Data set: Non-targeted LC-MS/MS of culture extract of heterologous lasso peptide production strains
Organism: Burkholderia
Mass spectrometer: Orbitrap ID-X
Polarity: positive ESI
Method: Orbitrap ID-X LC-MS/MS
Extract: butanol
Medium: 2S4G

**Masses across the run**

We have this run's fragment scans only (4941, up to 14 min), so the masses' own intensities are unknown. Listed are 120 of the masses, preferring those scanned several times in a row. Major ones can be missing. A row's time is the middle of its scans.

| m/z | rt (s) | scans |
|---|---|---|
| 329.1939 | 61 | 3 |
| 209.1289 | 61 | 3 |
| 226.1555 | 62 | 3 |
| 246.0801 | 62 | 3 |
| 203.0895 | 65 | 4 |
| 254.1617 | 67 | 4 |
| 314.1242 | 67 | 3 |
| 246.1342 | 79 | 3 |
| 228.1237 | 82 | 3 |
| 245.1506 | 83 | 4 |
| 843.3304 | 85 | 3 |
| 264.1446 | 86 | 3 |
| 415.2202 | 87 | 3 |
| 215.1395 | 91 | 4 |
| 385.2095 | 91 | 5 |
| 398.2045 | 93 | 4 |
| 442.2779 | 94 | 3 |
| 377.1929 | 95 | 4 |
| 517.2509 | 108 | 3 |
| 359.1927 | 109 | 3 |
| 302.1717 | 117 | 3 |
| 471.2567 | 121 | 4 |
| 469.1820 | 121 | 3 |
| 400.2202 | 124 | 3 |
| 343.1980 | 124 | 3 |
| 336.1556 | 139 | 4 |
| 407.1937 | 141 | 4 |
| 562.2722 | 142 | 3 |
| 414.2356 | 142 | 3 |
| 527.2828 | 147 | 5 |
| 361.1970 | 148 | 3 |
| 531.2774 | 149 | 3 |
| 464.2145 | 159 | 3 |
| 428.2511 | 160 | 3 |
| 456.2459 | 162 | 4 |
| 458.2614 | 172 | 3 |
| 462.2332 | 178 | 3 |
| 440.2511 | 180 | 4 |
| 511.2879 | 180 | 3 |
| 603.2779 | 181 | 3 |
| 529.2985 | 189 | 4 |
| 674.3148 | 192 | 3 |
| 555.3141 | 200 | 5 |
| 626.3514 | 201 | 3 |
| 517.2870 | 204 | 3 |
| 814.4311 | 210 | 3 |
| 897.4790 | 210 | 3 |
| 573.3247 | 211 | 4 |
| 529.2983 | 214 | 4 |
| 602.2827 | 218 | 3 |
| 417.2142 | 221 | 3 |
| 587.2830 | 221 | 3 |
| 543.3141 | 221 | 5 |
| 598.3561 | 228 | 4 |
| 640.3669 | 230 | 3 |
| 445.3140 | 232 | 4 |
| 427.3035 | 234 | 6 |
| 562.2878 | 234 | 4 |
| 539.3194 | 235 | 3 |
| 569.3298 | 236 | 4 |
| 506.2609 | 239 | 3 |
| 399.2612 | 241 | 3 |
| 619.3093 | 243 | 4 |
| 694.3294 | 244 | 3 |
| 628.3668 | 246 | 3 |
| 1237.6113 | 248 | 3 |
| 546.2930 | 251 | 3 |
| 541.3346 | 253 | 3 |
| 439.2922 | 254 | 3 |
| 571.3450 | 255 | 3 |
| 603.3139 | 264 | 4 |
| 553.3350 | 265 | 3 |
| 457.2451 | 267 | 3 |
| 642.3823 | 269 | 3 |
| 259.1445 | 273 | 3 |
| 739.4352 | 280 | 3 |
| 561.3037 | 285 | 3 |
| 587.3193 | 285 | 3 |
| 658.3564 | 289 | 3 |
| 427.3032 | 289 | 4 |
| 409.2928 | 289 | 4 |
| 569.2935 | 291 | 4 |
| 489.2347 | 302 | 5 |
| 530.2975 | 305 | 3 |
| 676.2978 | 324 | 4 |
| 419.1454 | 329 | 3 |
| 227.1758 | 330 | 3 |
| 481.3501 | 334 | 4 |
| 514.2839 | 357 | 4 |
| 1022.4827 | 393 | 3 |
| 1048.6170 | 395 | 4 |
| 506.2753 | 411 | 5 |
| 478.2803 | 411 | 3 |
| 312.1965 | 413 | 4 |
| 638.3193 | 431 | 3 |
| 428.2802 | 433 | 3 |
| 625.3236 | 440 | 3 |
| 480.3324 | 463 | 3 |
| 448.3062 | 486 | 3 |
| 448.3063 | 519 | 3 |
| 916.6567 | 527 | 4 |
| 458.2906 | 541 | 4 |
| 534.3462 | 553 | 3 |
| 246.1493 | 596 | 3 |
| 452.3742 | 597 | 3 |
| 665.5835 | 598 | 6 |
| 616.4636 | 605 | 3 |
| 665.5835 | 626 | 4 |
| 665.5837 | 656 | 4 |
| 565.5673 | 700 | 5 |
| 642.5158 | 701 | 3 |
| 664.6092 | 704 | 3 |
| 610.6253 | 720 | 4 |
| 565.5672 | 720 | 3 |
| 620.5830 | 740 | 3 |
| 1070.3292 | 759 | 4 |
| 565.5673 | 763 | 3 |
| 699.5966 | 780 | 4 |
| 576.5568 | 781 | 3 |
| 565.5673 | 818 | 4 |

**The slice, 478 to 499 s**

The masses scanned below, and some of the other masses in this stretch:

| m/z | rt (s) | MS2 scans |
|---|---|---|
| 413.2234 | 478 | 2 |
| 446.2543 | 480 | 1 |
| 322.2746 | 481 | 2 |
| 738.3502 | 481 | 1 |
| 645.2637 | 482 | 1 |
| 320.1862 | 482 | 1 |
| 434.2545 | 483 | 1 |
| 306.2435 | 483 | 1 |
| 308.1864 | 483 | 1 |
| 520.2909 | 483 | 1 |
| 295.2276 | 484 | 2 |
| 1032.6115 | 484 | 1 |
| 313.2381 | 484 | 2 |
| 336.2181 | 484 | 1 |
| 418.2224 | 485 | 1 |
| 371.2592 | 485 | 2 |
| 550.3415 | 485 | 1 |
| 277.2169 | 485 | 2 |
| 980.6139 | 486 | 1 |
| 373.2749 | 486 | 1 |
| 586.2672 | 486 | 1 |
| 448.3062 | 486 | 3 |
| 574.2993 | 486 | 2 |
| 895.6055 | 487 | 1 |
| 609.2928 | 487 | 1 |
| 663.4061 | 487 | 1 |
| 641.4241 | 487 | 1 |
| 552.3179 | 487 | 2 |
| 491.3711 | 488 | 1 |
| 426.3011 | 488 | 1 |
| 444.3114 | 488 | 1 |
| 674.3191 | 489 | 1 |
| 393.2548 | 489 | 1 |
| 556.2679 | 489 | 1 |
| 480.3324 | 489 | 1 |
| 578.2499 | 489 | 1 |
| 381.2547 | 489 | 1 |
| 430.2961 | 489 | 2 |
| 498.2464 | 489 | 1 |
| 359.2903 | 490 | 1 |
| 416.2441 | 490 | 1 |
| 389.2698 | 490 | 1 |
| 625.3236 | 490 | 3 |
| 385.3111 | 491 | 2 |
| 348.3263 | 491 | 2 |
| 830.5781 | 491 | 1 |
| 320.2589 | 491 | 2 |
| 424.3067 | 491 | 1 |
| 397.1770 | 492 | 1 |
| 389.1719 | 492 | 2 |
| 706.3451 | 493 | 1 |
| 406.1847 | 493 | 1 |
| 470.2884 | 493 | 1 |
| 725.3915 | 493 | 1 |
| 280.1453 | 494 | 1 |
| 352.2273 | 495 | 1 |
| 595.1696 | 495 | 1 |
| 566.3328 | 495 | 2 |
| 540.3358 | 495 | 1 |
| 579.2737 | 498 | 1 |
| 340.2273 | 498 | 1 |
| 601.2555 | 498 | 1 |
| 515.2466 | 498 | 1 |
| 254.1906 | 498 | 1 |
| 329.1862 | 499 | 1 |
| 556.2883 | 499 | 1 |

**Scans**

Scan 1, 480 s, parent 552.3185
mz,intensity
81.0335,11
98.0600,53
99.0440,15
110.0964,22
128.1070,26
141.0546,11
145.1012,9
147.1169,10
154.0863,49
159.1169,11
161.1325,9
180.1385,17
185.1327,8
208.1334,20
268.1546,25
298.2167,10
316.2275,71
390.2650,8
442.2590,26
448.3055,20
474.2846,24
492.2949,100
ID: Tentatively COC(=O)CC1CC(C)(O)C(O)C(C=CC(C)=CCC2OC(C)C(NC(=O)C=CC(C)OC(C)=O)CC2C)O1 or a related isomer (C29H45NO9, [M+H]+). Estimated probability 0.51.
Peak formulas, by exact mass:
- m/z 492.2949 C27H42NO7+ loss of C2H4O2
- m/z 474.2846 C27H40NO6+ loss of C2H6O3
- m/z 448.3055 C26H42NO5+
- m/z 442.2590 C26H36NO5+
- m/z 390.2650 C23H36NO4+
- m/z 316.2275 C20H30NO2+
- m/z 298.2167 C20H28NO+
- m/z 268.1546 C14H22NO4+
- m/z 208.1334 C12H18NO2+
- m/z 185.1327 C14H17+
- m/z 180.1385 C11H18NO+
- m/z 161.1325 C12H17+
- m/z 159.1169 C12H15+
- m/z 154.0863 C8H12NO2+
- m/z 147.1169 C11H15+
- m/z 145.1012 C11H13+
- m/z 141.0546 C7H9O3+
- m/z 128.1070 C7H14NO+
- m/z 110.0964 C7H12N+
- m/z 99.0440 C5H7O2+
- m/z 98.0600 C5H8NO+
- m/z 81.0335 C5H5O+

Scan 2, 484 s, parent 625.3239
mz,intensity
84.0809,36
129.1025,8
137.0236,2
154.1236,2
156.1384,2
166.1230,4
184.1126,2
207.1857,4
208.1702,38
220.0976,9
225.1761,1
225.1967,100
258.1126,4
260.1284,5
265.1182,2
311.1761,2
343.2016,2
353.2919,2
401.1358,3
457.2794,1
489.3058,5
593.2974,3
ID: Tentative composition C33H45N4O8+. Estimated probability 0.53.
Peak formulas, by exact mass:
- m/z 489.3058 C26H41N4O5+
- m/z 260.1284 C15H18NO3+
- m/z 225.1967 C13H25N2O+
- m/z 220.0976 C12H14NO3+
- m/z 208.1702 C13H22NO+
- m/z 129.1025 C6H13N2O+
- m/z 84.0809 C5H10N+

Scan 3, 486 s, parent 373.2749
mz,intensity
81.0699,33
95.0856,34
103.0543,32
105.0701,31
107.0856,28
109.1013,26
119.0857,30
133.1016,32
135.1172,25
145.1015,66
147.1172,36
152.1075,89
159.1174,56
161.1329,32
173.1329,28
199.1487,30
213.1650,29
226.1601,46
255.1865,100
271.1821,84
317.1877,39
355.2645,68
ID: Losses from the precursor: H2O to 355.2645. Fragments with one fitting formula: 173.1329 C13H17+, 161.1329 C12H17+, 159.1174 C12H15+, 152.1075 C9H14NO+, 147.1172 C11H15+, 145.1015 C11H13+, 135.1172 C10H15+, 133.1016 C10H13+, 119.0857 C9H11+, 109.1013 C8H13+, 107.0856 C8H11+, 105.0701 C8H9+, 103.0543 C8H7+, 95.0856 C7H11+, 81.0699 C6H9+.

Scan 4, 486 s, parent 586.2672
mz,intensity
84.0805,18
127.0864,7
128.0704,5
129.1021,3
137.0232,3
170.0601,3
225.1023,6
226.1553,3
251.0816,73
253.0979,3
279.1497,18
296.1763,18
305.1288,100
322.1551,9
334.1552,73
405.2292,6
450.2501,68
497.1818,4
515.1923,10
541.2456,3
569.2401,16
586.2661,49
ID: Likely formula C32H35N5O6 ([M+H]+, ion C32H36N5O6+). Estimated probability 0.91.
Peak formulas, by exact mass:
- m/z 586.2661 C32H36N5O6+ precursor
- m/z 569.2401 C32H33N4O6+ loss of NH3
- m/z 515.1923 C28H27N4O6+ loss of C4H9N
- m/z 497.1818 C28H25N4O5+ loss of C4H11NO
- m/z 450.2501 C25H32N5O3+
- m/z 405.2292 C24H29N4O2+
- m/z 334.1552 C20H20N3O2+
- m/z 322.1551 C19H20N3O2+
- m/z 305.1288 C19H17N2O2+
- m/z 296.1763 C18H22N3O+
- m/z 279.1497 C18H19N2O+
- m/z 251.0816 C15H11N2O2+
- m/z 225.1023 C14H13N2O+
- m/z 128.0704 C6H10NO2+
- m/z 127.0864 C6H11N2O+
- m/z 84.0805 C5H10N+

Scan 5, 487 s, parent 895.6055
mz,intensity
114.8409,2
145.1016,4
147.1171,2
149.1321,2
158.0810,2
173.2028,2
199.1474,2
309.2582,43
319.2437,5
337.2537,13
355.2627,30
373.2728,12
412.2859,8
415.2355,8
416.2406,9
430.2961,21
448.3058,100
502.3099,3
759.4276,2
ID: Tentative composition C52H83N2O10+. Estimated probability 0.89.
Peak formulas, by exact mass:
- m/z 448.3058 C26H42NO5+
- m/z 430.2961 C26H40NO4+
- m/z 412.2859 C26H38NO3+
- m/z 373.2728 C24H37O3+
- m/z 355.2627 C24H35O2+
- m/z 337.2537 C24H33O+
- m/z 309.2582 C23H33+
- m/z 145.1016 C11H13+

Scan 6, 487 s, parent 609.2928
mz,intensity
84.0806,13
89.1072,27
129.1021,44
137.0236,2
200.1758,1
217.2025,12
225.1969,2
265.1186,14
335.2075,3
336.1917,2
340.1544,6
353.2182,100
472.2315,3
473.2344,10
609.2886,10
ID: Fragments with one fitting formula: 129.1021 C6H13N2O+, 89.1072 C4H13N2+, 84.0806 C5H10N+. Tentative formulas, best first: C32H41N4O8+ 0.14.

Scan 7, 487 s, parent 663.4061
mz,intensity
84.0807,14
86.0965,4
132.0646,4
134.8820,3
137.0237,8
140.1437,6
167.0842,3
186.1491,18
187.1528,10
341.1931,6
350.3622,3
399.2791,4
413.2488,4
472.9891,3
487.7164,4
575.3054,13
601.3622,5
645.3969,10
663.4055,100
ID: Likely formula C31H56N6O8 ([M+Na]+, ion C31H56N6NaO8+). Estimated probability 0.93. Class: Carboxylic acids and derivatives. This ion alone may not settle the call.
Peak formulas, by exact mass:
- m/z 663.4055 C31H56N6NaO8+ precursor
- m/z 645.3969 C31H54N6NaO7+ loss of H2O
- m/z 575.3054 C27H44N4NaO8+ loss of C4H12N2
- m/z 413.2488 C16H34N6NaO5+
- m/z 399.2791 C28H35N2+
- m/z 186.1491 C10H20NO2+
- m/z 140.1437 C9H18N+
- m/z 137.0237 C7H5O3+
- m/z 86.0965 C5H12N+
- m/z 84.0807 C5H10N+

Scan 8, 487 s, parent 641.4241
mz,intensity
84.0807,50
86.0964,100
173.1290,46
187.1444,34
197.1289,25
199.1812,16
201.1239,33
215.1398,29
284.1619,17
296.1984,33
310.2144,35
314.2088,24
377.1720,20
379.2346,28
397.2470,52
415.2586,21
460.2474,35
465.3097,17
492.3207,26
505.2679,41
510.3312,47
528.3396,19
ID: Comes out with scan 7, and the two masses fit one molecule, C31H56N6O8, as [M+Na]+ there and [M+H]+ here. The ion is then C31H57N6O8+.
Peak formulas, by exact mass:
- m/z 528.3396 C25H46N5O7+
- m/z 465.3097 C26H43NO6+•
- m/z 397.2470 C21H35NO6+•
- m/z 379.2346 C19H31N4O4+
- m/z 296.1984 C17H28O4+•
- m/z 284.1619 C15H24O5+•
- m/z 215.1398 C10H19N2O3+
- m/z 201.1239 C9H17N2O3+
- m/z 199.1812 C11H23N2O+
- m/z 197.1289 C10H17N2O2+
- m/z 187.1444 C9H19N2O2+
- m/z 173.1290 C8H17N2O2+
- m/z 86.0964 C5H12N+
- m/z 84.0807 C5H10N+

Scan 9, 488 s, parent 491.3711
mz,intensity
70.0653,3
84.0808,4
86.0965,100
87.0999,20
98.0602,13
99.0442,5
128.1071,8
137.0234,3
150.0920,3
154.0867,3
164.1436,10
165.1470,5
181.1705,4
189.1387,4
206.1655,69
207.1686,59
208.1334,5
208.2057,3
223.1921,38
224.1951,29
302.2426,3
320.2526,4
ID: Fragments with one fitting formula: 164.1436 C11H18N+, 128.1071 C7H14NO+, 99.0442 C5H7O2+, 98.0602 C5H8NO+, 86.0965 C5H12N+.

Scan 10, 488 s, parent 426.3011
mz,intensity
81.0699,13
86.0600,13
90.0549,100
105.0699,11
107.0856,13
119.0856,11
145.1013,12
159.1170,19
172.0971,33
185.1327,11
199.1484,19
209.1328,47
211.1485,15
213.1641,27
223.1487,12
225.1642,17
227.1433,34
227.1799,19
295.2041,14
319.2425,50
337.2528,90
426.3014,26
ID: Level 3: related to the [M+H-2H2O]+ ion of Ala-DCA, CC(NC(=O)CCC(C)C1CCC2C3CCC4CC(O)CCC4(C)C3CC(O)C12C)C(=O)O, with -H2 (-2.0157 Da). That gives C27H40NO3+. The scaffold is a hypothesis.
Peak formulas, by exact mass:
- m/z 426.3014 C27H40NO3+ precursor
- m/z 337.2528 C24H33O+ loss of C3H7NO2
- m/z 319.2425 C24H31+
- m/z 227.1799 C17H23+
- m/z 227.1433 C16H19O+
- m/z 225.1642 C17H21+
- m/z 223.1487 C17H19+
- m/z 213.1641 C16H21+
- m/z 211.1485 C16H19+
- m/z 209.1328 C16H17+
- m/z 199.1484 C15H19+
- m/z 185.1327 C14H17+
- m/z 172.0971 C8H14NO3+
- m/z 159.1170 C12H15+
- m/z 145.1013 C11H13+
- m/z 119.0856 C9H11+
- m/z 107.0856 C8H11+
- m/z 105.0699 C8H9+
- m/z 90.0549 C3H8NO2+
- m/z 81.0699 C6H9+

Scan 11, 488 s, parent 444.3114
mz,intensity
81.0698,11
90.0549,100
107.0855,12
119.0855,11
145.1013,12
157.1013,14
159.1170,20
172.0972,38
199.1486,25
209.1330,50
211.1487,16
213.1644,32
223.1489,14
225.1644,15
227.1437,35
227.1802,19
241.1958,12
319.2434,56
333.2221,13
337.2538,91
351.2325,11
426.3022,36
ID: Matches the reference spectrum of Ala-CA. Formula C27H45NO6, ion [M+H-2H2O]+, structure C1(O)CCC2(C)C(C1)CC(O)C1C2CC(O)C2(C)C(C(C)CCC(=O)NC(C)C(=O)O)CCC12. The isomer Ala-aMCA (CC(NC(=O)CCC(C)C1CCC2C3C(O)C(O)C4CC(O)CCC4(C)C3CCC12C)C(=O)O) fits about as well.
Peak formulas, by exact mass:
- m/z 426.3022 C27H40NO3+ loss of H2O
- m/z 337.2538 C24H33O+
- m/z 319.2434 C24H31+
- m/z 241.1958 C18H25+
- m/z 227.1802 C17H23+
- m/z 227.1437 C16H19O+
- m/z 225.1644 C17H21+
- m/z 223.1489 C17H19+
- m/z 213.1644 C16H21+
- m/z 211.1487 C16H19+
- m/z 209.1330 C16H17+
- m/z 199.1486 C15H19+
- m/z 172.0972 C8H14NO3+
- m/z 159.1170 C12H15+
- m/z 157.1013 C12H13+
- m/z 145.1013 C11H13+
- m/z 119.0855 C9H11+
- m/z 107.0855 C8H11+
- m/z 90.0549 C3H8NO2+

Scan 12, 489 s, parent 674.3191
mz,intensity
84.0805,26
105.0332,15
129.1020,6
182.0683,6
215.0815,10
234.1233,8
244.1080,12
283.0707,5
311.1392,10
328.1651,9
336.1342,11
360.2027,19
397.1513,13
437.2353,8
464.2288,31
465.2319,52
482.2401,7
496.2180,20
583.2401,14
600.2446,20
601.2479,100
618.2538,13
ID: Fragments with one fitting formula: 129.1020 C6H13N2O+, 84.0805 C5H10N+.

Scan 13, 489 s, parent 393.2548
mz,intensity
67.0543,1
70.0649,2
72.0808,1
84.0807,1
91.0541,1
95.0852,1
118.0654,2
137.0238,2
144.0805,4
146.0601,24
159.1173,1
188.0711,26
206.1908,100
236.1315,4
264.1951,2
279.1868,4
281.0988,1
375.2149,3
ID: Composition C25H33N2O2+; not identified further. Estimated probability 0.99.
Peak formulas, by exact mass:
- m/z 279.1868 C19H23N2+
- m/z 206.1908 C14H24N+
- m/z 188.0711 C11H10NO2+
- m/z 146.0601 C9H8NO+
- m/z 144.0805 C10H10N+

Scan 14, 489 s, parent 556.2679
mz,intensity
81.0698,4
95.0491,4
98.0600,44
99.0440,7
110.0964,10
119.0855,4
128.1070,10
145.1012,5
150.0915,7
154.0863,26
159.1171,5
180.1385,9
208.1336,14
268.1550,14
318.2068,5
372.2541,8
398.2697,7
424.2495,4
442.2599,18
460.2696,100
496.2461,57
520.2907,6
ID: Tentatively Spliceostatin F, CC(=O)OC(C)C=CC(=O)NC1CC(C)C(CC=C(C)C=CC2CC(O)(CCl)CC(CC(=O)O)O2)OC1C or a related isomer (C28H42ClNO8, [M+H]+). Estimated probability 0.50.
Structure candidates for C28H42ClNO8 [M+H]+, most likely first:
- Spliceostatin F, CC(=O)OC(C)C=CC(=O)NC1CC(C)C(CC=C(C)C=CC2CC(O)(CCl)CC(CC(=O)O)O2)OC1C (10%)
- not listed (90%)
Peak formulas, by exact mass:
- m/z 520.2907 C28H42NO8+ loss of HCl
- m/z 496.2461 C26H39ClNO6+ loss of C2H4O2
- m/z 460.2696 C26H38NO6+ loss of C2H5ClO2
- m/z 442.2599 C26H36NO5+
- m/z 424.2495 C26H34NO4+
- m/z 398.2697 C25H36NO3+
- m/z 372.2541 C23H34NO3+
- m/z 318.2068 C19H28NO3+
- m/z 268.1550 C14H22NO4+
- m/z 208.1336 C12H18NO2+
- m/z 180.1385 C11H18NO+
- m/z 159.1171 C12H15+
- m/z 154.0863 C8H12NO2+
- m/z 150.0915 C9H12NO+
- m/z 145.1012 C11H13+
- m/z 128.1070 C7H14NO+
- m/z 119.0855 C9H11+
- m/z 110.0964 C7H12N+
- m/z 99.0440 C5H7O2+
- m/z 98.0600 C5H8NO+
- m/z 95.0491 C6H7O+
- m/z 81.0698 C6H9+

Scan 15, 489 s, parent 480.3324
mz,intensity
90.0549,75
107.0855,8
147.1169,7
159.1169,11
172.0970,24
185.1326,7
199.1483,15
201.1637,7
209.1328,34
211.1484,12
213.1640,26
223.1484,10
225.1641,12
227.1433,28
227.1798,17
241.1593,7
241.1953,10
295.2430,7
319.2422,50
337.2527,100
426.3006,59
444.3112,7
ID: Comes out with scan 11, and together they fit one molecule, C27H45NO6, as [M+H-2H2O]+ there and [M+H]+ here. Neutral formula C27H45NO6 ([M+H]+); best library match Ala-CA, SMILES CC(NC(=O)CCC(C)C1CCC2C3C(O)CC4CC(O)CCC4(C)C3CC(O)C12C)C(=O)O.
Peak formulas, by exact mass:
- m/z 444.3112 C27H42NO4+ loss of 2 H2O
- m/z 426.3006 C27H40NO3+ loss of 3 H2O
- m/z 337.2527 C24H33O+
- m/z 319.2422 C24H31+
- m/z 241.1953 C18H25+
- m/z 241.1593 C17H21O+
- m/z 227.1798 C17H23+
- m/z 227.1433 C16H19O+
- m/z 225.1641 C17H21+
- m/z 223.1484 C17H19+
- m/z 213.1640 C16H21+
- m/z 211.1484 C16H19+
- m/z 209.1328 C16H17+
- m/z 199.1483 C15H19+
- m/z 185.1326 C14H17+
- m/z 172.0970 C8H14NO3+ (*C(C)CCC(=O)NC(C)C(=O)O)
- m/z 159.1169 C12H15+
- m/z 147.1169 C11H15+
- m/z 107.0855 C8H11+
- m/z 90.0549 C3H8NO2+

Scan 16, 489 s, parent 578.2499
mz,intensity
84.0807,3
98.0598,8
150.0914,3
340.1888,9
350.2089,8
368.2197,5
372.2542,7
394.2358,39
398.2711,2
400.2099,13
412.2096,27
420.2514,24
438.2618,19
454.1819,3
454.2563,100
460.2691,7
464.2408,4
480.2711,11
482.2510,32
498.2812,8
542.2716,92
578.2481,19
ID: Elutes with scan 14, and together they fit one molecule, C28H42ClNO8, as [M+H]+ there and [M+Na]+ here. So this ion is probably C28H42ClNNaO8+.
Peak formulas, by exact mass:
- m/z 578.2481 C28H42ClNNaO8+ precursor
- m/z 542.2716 C28H41NNaO8+ loss of HCl
- m/z 498.2812 C27H41NNaO6+ loss of CHClO2
- m/z 480.2711 C27H39NNaO5+ loss of CH3ClO3
- m/z 460.2691 C26H38NO6+
- m/z 454.2563 C25H37NNaO5+
- m/z 438.2618 C25H37NNaO4+
- m/z 372.2542 C23H34NO3+
- m/z 98.0598 C5H8NO+

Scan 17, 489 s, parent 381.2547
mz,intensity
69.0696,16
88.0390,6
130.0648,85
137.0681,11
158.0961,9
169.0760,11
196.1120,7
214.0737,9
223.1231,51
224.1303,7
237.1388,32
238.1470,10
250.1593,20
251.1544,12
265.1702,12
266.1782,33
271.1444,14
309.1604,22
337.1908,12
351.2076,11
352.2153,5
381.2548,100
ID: Tentative formulas, best first: C24H33N2O2+ 0.63. Top candidate: [M+H]+ of C24H32N2O2. If C24H33N2O2+: assigned ions: 351.2076 C22H27N2O2+, 337.1908 C21H25N2O2+, 309.1604 C19H21N2O2+, 271.1444 C16H19N2O2+, 265.1702 C18H21N2+, 251.1544 C17H19N2+, 250.1593 C18H20N+, 237.1388 C16H17N2+, 223.1231 C15H15N2+, 196.1120 C14H14N+, 169.0760 C11H9N2+, 158.0961 C11H12N+, 130.0648 C9H8N+, 88.0390 C3H6NO2+, 69.0696 C5H9+.

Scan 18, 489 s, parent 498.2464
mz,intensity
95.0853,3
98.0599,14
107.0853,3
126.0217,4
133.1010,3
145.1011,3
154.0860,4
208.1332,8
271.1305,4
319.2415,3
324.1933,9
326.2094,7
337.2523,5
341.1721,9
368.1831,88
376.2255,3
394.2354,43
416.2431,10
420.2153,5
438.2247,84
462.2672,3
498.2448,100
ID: Tentative composition C26H37NNaO7+. Estimated probability 0.51.
Peak formulas, by exact mass:
- m/z 498.2448 C26H37NNaO7+ precursor
- m/z 438.2247 C24H33NNaO5+ loss of C2H4O2
- m/z 420.2153 C24H31NNaO4+ loss of C2H6O3
- m/z 416.2431 C24H34NO5+ loss of C2H3NaO2
- m/z 394.2354 C23H33NNaO3+
- m/z 368.1831 C20H27NNaO4+
- m/z 341.1721 C19H26NaO4+
- m/z 337.2523 C24H33O+
- m/z 326.2094 C19H29NNaO2+
- m/z 324.1933 C19H27NNaO2+
- m/z 271.1305 C15H20NaO3+
- m/z 208.1332 C12H18NO2+
- m/z 154.0860 C8H12NO2+
- m/z 98.0599 C5H8NO+

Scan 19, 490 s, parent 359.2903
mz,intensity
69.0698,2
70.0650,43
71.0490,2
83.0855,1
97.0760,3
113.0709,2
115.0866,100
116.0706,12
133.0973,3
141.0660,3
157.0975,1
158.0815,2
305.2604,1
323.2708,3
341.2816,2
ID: [M+H]+ of C19H38N2O4; probably 3-hydroxytetradecanoyl ornithine, CCCCCCCCCCCC(O)CC(=O)NC(CCCN)C(=O)O or a near isomer. Estimated probability 0.83. Class: Carboxylic acids and derivatives.
Peak formulas, by exact mass:
- m/z 116.0706 C5H10NO2+
- m/z 115.0866 C5H11N2O+
- m/z 70.0650 C4H8N+

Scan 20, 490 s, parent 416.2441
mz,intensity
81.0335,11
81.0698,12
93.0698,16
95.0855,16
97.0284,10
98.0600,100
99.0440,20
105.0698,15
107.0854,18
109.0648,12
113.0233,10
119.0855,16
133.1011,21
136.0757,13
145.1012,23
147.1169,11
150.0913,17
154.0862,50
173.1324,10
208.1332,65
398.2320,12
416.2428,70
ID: Tentative composition C24H34NO5+. Estimated probability 0.80.
Peak formulas, by exact mass:
- m/z 416.2428 C24H34NO5+ precursor
- m/z 398.2320 C24H32NO4+ loss of H2O
- m/z 208.1332 C12H18NO2+
- m/z 173.1324 C13H17+
- m/z 154.0862 C8H12NO2+
- m/z 150.0913 C9H12NO+
- m/z 147.1169 C11H15+
- m/z 145.1012 C11H13+
- m/z 136.0757 C8H10NO+
- m/z 133.1011 C10H13+
- m/z 119.0855 C9H11+
- m/z 113.0233 C5H5O3+
- m/z 109.0648 C7H9O+
- m/z 107.0854 C8H11+
- m/z 105.0698 C8H9+
- m/z 99.0440 C5H7O2+
- m/z 98.0600 C5H8NO+
- m/z 97.0284 C5H5O2+
- m/z 95.0855 C7H11+
- m/z 93.0698 C7H9+
- m/z 81.0698 C6H9+
- m/z 81.0335 C5H5O+

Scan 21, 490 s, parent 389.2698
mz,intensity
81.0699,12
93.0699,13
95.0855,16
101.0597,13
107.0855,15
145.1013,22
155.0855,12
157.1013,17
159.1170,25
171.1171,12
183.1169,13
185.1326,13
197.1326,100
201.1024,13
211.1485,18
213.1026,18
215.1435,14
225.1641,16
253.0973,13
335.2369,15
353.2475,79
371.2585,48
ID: Composition C24H37O4+; not identified further. Estimated probability 1.00. Class: Steroids and steroid derivatives. May be an in-source fragment.
Peak formulas, by exact mass:
- m/z 371.2585 C24H35O3+ loss of H2O
- m/z 353.2475 C24H33O2+ loss of 2 H2O
- m/z 335.2369 C24H31O+ loss of 3 H2O
- m/z 225.1641 C17H21+
- m/z 215.1435 C15H19O+
- m/z 211.1485 C16H19+
- m/z 197.1326 C15H17+
- m/z 185.1326 C14H17+
- m/z 183.1169 C14H15+
- m/z 171.1171 C13H15+
- m/z 159.1170 C12H15+
- m/z 157.1013 C12H13+
- m/z 155.0855 C12H11+
- m/z 145.1013 C11H13+
- m/z 107.0855 C8H11+
- m/z 101.0597 C5H9O2+
- m/z 95.0855 C7H11+
- m/z 93.0699 C7H9+
- m/z 81.0699 C6H9+

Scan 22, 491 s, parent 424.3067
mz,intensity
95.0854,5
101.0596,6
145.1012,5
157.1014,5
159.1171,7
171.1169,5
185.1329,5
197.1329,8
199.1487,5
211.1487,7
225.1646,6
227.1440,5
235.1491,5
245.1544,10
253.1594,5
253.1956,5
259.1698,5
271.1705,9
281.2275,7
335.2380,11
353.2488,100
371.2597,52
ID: [M+NH4]+ of C24H38O5. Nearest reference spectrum 3-Dehydrocholic acid, CC(CCC(=O)O)C1CCC2C3C(O)CC4CC(=O)CCC4(C)C3CC(O)C12C; the fit is partial, so an isomer is as likely. (Lipids and lipid-like molecules > Steroids and steroid derivatives).
Peak formulas, by exact mass:
- m/z 371.2597 C24H35O3+ loss of 2 H2O + NH3
- m/z 353.2488 C24H33O2+
- m/z 335.2380 C24H31O+
- m/z 227.1440 C16H19O+
- m/z 225.1646 C17H21+
- m/z 211.1487 C16H19+
- m/z 199.1487 C15H19+
- m/z 197.1329 C15H17+
- m/z 185.1329 C14H17+
- m/z 171.1169 C13H15+
- m/z 159.1171 C12H15+
- m/z 157.1014 C12H13+
- m/z 145.1012 C11H13+
- m/z 101.0596 C5H9O2+
- m/z 95.0854 C7H11+

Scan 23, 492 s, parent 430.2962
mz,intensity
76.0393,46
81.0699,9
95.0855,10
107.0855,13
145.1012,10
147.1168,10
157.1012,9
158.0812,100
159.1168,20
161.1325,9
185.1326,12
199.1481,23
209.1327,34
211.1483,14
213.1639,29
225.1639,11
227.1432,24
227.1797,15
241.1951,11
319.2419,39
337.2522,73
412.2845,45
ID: Composition C26H40NO4+; not identified further. Estimated probability 1.00. Class: Steroids and steroid derivatives.
Peak formulas, by exact mass:
- m/z 412.2845 C26H38NO3+ loss of H2O
- m/z 337.2522 C24H33O+ loss of C2H7NO3
- m/z 319.2419 C24H31+
- m/z 241.1951 C18H25+
- m/z 227.1797 C17H23+
- m/z 227.1432 C16H19O+
- m/z 225.1639 C17H21+
- m/z 213.1639 C16H21+
- m/z 211.1483 C16H19+
- m/z 209.1327 C16H17+
- m/z 199.1481 C15H19+
- m/z 185.1326 C14H17+
- m/z 161.1325 C12H17+
- m/z 159.1168 C12H15+
- m/z 158.0812 C7H12NO3+
- m/z 157.1012 C12H13+
- m/z 147.1168 C11H15+
- m/z 145.1012 C11H13+
- m/z 107.0855 C8H11+
- m/z 95.0855 C7H11+
- m/z 81.0699 C6H9+
- m/z 76.0393 C2H6NO2+

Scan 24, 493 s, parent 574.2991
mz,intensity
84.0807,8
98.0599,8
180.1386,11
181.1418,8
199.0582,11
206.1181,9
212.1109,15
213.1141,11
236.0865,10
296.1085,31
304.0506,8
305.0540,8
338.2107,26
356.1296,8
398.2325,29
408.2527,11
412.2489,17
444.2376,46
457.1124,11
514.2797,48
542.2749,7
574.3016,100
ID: This mass peaks at the same time as that of scan 1, and the two masses fit one molecule, C29H45NO9, as [M+H]+ there and [M+Na]+ here. The ion is then C29H45NNaO9+.
Peak formulas, by exact mass:
- m/z 574.3016 C29H45NNaO9+ precursor
- m/z 542.2749 C28H41NNaO8+ loss of CH4O
- m/z 412.2489 C25H34NO4+
- m/z 398.2325 C24H32NO4+
- m/z 338.2107 C22H28NO2+
- m/z 305.0540 C14H11NO7+•
- m/z 213.1141 C14H15NO+•
- m/z 206.1181 C12H16NO2+
- m/z 199.0582 C7H12NaO5+
- m/z 180.1386 C11H18NO+
- m/z 98.0599 C5H8NO+
- m/z 84.0807 C5H10N+

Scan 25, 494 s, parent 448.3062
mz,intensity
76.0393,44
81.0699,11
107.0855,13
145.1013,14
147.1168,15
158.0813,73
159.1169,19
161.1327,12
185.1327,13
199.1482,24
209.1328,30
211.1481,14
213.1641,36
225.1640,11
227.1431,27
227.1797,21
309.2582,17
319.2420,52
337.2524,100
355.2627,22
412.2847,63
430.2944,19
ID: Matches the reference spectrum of glycocholic acid. Formula C26H43NO6, ion [M+H-H2O]+, structure CC(CCC(O)=NCC(=O)O)C1CCC2C3C(O)CC4CC(O)CCC4(C)C3CC(O)C12C. Belongs to Steroids and steroid derivatives.
Peak formulas, by exact mass:
- m/z 430.2944 C26H40NO4+ loss of H2O
- m/z 412.2847 C26H38NO3+ loss of 2 H2O
- m/z 355.2627 C24H35O2+ loss of C2H7NO3
- m/z 337.2524 C24H33O+
- m/z 319.2420 C24H31+
- m/z 309.2582 C23H33+
- m/z 227.1797 C17H23+
- m/z 227.1431 C16H19O+
- m/z 225.1640 C17H21+
- m/z 213.1641 C16H21+
- m/z 211.1481 C16H19+
- m/z 209.1328 C16H17+
- m/z 199.1482 C15H19+
- m/z 185.1327 C14H17+
- m/z 161.1327 C12H17+
- m/z 159.1169 C12H15+
- m/z 158.0813 C7H12NO3+ (*C(C)CCC(O)=NCC(=O)O)
- m/z 147.1168 C11H15+
- m/z 145.1013 C11H13+
- m/z 107.0855 C8H11+
- m/z 81.0699 C6H9+
- m/z 76.0393 C2H6NO2+

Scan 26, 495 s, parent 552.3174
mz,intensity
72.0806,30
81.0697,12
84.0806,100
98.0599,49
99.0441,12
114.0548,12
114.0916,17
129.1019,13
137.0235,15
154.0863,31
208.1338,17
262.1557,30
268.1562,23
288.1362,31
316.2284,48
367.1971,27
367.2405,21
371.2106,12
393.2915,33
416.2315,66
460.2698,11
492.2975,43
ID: Likely formula C29H45NO9 ([M+H]+, ion C29H46NO9+). This scan alone may not settle the call. Estimated probability 0.80.
Peak formulas, by exact mass:
- m/z 492.2975 C27H42NO7+ loss of C2H4O2
- m/z 460.2698 C26H38NO6+ loss of C3H8O3
- m/z 371.2106 C22H29NO4+•
- m/z 367.1971 C16H31O9+
- m/z 316.2284 C20H30NO2+
- m/z 288.1362 C17H20O4+•
- m/z 262.1557 C16H22O3+•
- m/z 208.1338 C12H18NO2+
- m/z 154.0863 C8H12NO2+
- m/z 137.0235 C7H5O3+
- m/z 114.0916 C6H12NO+
- m/z 114.0548 C5H8NO2+
- m/z 99.0441 C5H7O2+
- m/z 98.0599 C5H8NO+
- m/z 84.0806 C5H10N+
- m/z 81.0697 C6H9+
- m/z 72.0806 C4H10N+

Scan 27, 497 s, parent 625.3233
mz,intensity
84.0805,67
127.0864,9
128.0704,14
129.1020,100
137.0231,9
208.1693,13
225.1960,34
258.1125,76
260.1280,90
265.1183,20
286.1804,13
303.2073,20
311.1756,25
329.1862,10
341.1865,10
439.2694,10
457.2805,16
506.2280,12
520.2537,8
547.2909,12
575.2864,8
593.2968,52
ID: Losses from the precursor: CH4O to 593.2968. Fragments with one fitting formula: 129.1020 C6H13N2O+, 128.0704 C6H10NO2+, 127.0864 C6H11N2O+, 84.0805 C5H10N+. Tentative formulas, best first: C33H45N4O8+ 0.09.

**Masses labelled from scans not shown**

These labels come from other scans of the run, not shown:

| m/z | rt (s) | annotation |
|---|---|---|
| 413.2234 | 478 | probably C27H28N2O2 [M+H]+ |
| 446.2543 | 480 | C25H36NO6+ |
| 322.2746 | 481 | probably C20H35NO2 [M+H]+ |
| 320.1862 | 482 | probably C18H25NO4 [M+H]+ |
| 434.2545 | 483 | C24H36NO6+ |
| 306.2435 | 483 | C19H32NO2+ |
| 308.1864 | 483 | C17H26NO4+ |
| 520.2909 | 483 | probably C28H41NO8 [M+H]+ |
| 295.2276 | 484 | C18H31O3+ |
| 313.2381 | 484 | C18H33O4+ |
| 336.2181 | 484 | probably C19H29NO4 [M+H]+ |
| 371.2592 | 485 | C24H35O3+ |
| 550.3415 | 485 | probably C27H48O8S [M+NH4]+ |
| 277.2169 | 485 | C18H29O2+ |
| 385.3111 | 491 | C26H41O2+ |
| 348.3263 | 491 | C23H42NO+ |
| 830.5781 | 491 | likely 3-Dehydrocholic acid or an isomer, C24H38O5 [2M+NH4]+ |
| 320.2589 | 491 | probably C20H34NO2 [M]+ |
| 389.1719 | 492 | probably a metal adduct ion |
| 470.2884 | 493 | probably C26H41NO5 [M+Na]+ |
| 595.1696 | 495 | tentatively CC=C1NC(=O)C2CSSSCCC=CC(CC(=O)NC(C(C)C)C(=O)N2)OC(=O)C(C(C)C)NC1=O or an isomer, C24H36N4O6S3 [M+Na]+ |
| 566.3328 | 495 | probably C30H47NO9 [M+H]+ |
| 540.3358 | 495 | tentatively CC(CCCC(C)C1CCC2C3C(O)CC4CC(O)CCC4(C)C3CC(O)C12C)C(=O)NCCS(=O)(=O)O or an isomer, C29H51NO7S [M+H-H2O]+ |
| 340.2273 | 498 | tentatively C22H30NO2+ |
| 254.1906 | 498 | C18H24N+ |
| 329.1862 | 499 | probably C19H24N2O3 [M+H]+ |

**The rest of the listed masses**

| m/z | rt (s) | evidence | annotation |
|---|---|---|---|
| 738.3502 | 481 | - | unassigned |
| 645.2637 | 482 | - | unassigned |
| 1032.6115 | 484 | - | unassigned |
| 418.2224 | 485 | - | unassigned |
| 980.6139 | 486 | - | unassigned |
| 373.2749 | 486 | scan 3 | unassigned |
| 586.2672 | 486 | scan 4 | probably C32H35N5O6 [M+H]+ |
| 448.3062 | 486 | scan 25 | putatively glycocholic acid, C26H43NO6 [M+H-H2O]+ |
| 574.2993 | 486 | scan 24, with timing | probably [M+Na]+ of the molecule that gives 552.3179 (C29H45NO9) |
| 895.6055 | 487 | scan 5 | tentatively C52H83N2O10+ |
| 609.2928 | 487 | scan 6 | unassigned |
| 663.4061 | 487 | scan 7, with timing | probably [M+Na]+ of the molecule that gives 641.4241 (C31H56N6O8) |
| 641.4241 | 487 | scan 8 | probably C31H56N6O8 [M+H]+ |
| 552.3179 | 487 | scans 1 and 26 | tentatively COC(=O)CC1CC(C)(O)C(O)C(C=CC(C)=CCC2OC(C)C(NC(=O)C=CC(C)OC(C)=O)CC2C)O1 or an isomer, C29H45NO9 [M+H]+ |
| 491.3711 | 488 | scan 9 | unassigned |
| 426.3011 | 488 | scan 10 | C27H40NO3+ |
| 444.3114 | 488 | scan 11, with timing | probably [M+H-2H2O]+ of the molecule that gives 480.3324 (putatively Ala-CA) |
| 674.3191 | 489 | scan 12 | unassigned |
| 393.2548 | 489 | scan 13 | C25H33N2O2+ |
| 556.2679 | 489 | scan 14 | tentatively Spliceostatin F or an isomer, C28H42ClNO8 [M+H]+ |
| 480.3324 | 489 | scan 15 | putatively Ala-CA, C27H45NO6 [M+H]+ |
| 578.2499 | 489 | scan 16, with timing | probably [M+Na]+ of the molecule that gives 556.2679 (tentatively Spliceostatin F or an isomer) |
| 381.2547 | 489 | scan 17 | unassigned |
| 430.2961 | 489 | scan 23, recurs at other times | C26H40NO4+ (perhaps background, or a peak's tail) |
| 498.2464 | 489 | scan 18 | tentatively C26H37NNaO7+ |
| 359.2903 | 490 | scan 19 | likely 3-hydroxytetradecanoyl ornithine or an isomer, C19H38N2O4 [M+H]+ |
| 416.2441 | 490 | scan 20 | tentatively C24H34NO5+ |
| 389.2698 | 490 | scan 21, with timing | probably [M+H-H2O]+ of the molecule that gives 830.5781 (likely 3-Dehydrocholic acid or an isomer) |
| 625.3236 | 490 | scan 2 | tentatively C33H45N4O8+ |
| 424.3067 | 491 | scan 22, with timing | probably [M+NH4]+ of the molecule that gives 830.5781 (likely 3-Dehydrocholic acid or an isomer) |
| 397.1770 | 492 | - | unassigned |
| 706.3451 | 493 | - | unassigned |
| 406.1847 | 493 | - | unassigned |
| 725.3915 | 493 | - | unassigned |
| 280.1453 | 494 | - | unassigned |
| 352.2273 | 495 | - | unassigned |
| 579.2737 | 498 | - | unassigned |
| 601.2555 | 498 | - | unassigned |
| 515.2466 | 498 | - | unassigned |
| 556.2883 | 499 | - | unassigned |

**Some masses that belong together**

- At 487 s, 2 masses probably come from one molecule, C31H56N6O8: 641.4241 [M+H]+ and 663.4061 [M+Na]+.
- At 487 s, 2 masses probably come from one molecule, tentatively COC(=O)CC1CC(C)(O)C(O)C(C=CC(C)=CCC2OC(C)C(NC(=O)C=CC(C)OC(C)=O)CC2C)O1 or an isomer (C29H45NO9): 552.3179 [M+H]+ and 574.2993 [M+Na]+.
- At 489 s, 2 masses probably come from one molecule, tentatively Spliceostatin F or an isomer (C28H42ClNO8): 556.2679 [M+H]+ and 578.2499 [M+Na]+.
- At 489 s, 2 masses probably come from one molecule, putatively Ala-CA (C27H45NO6): 480.3324 [M+H]+ and 444.3114 [M+H-2H2O]+.
- At 491 s, 3 masses probably come from one molecule, likely 3-Dehydrocholic acid or an isomer (C24H38O5): 830.5781 [2M+NH4]+, 424.3067 [M+NH4]+ and 389.2698 [M+H-H2O]+.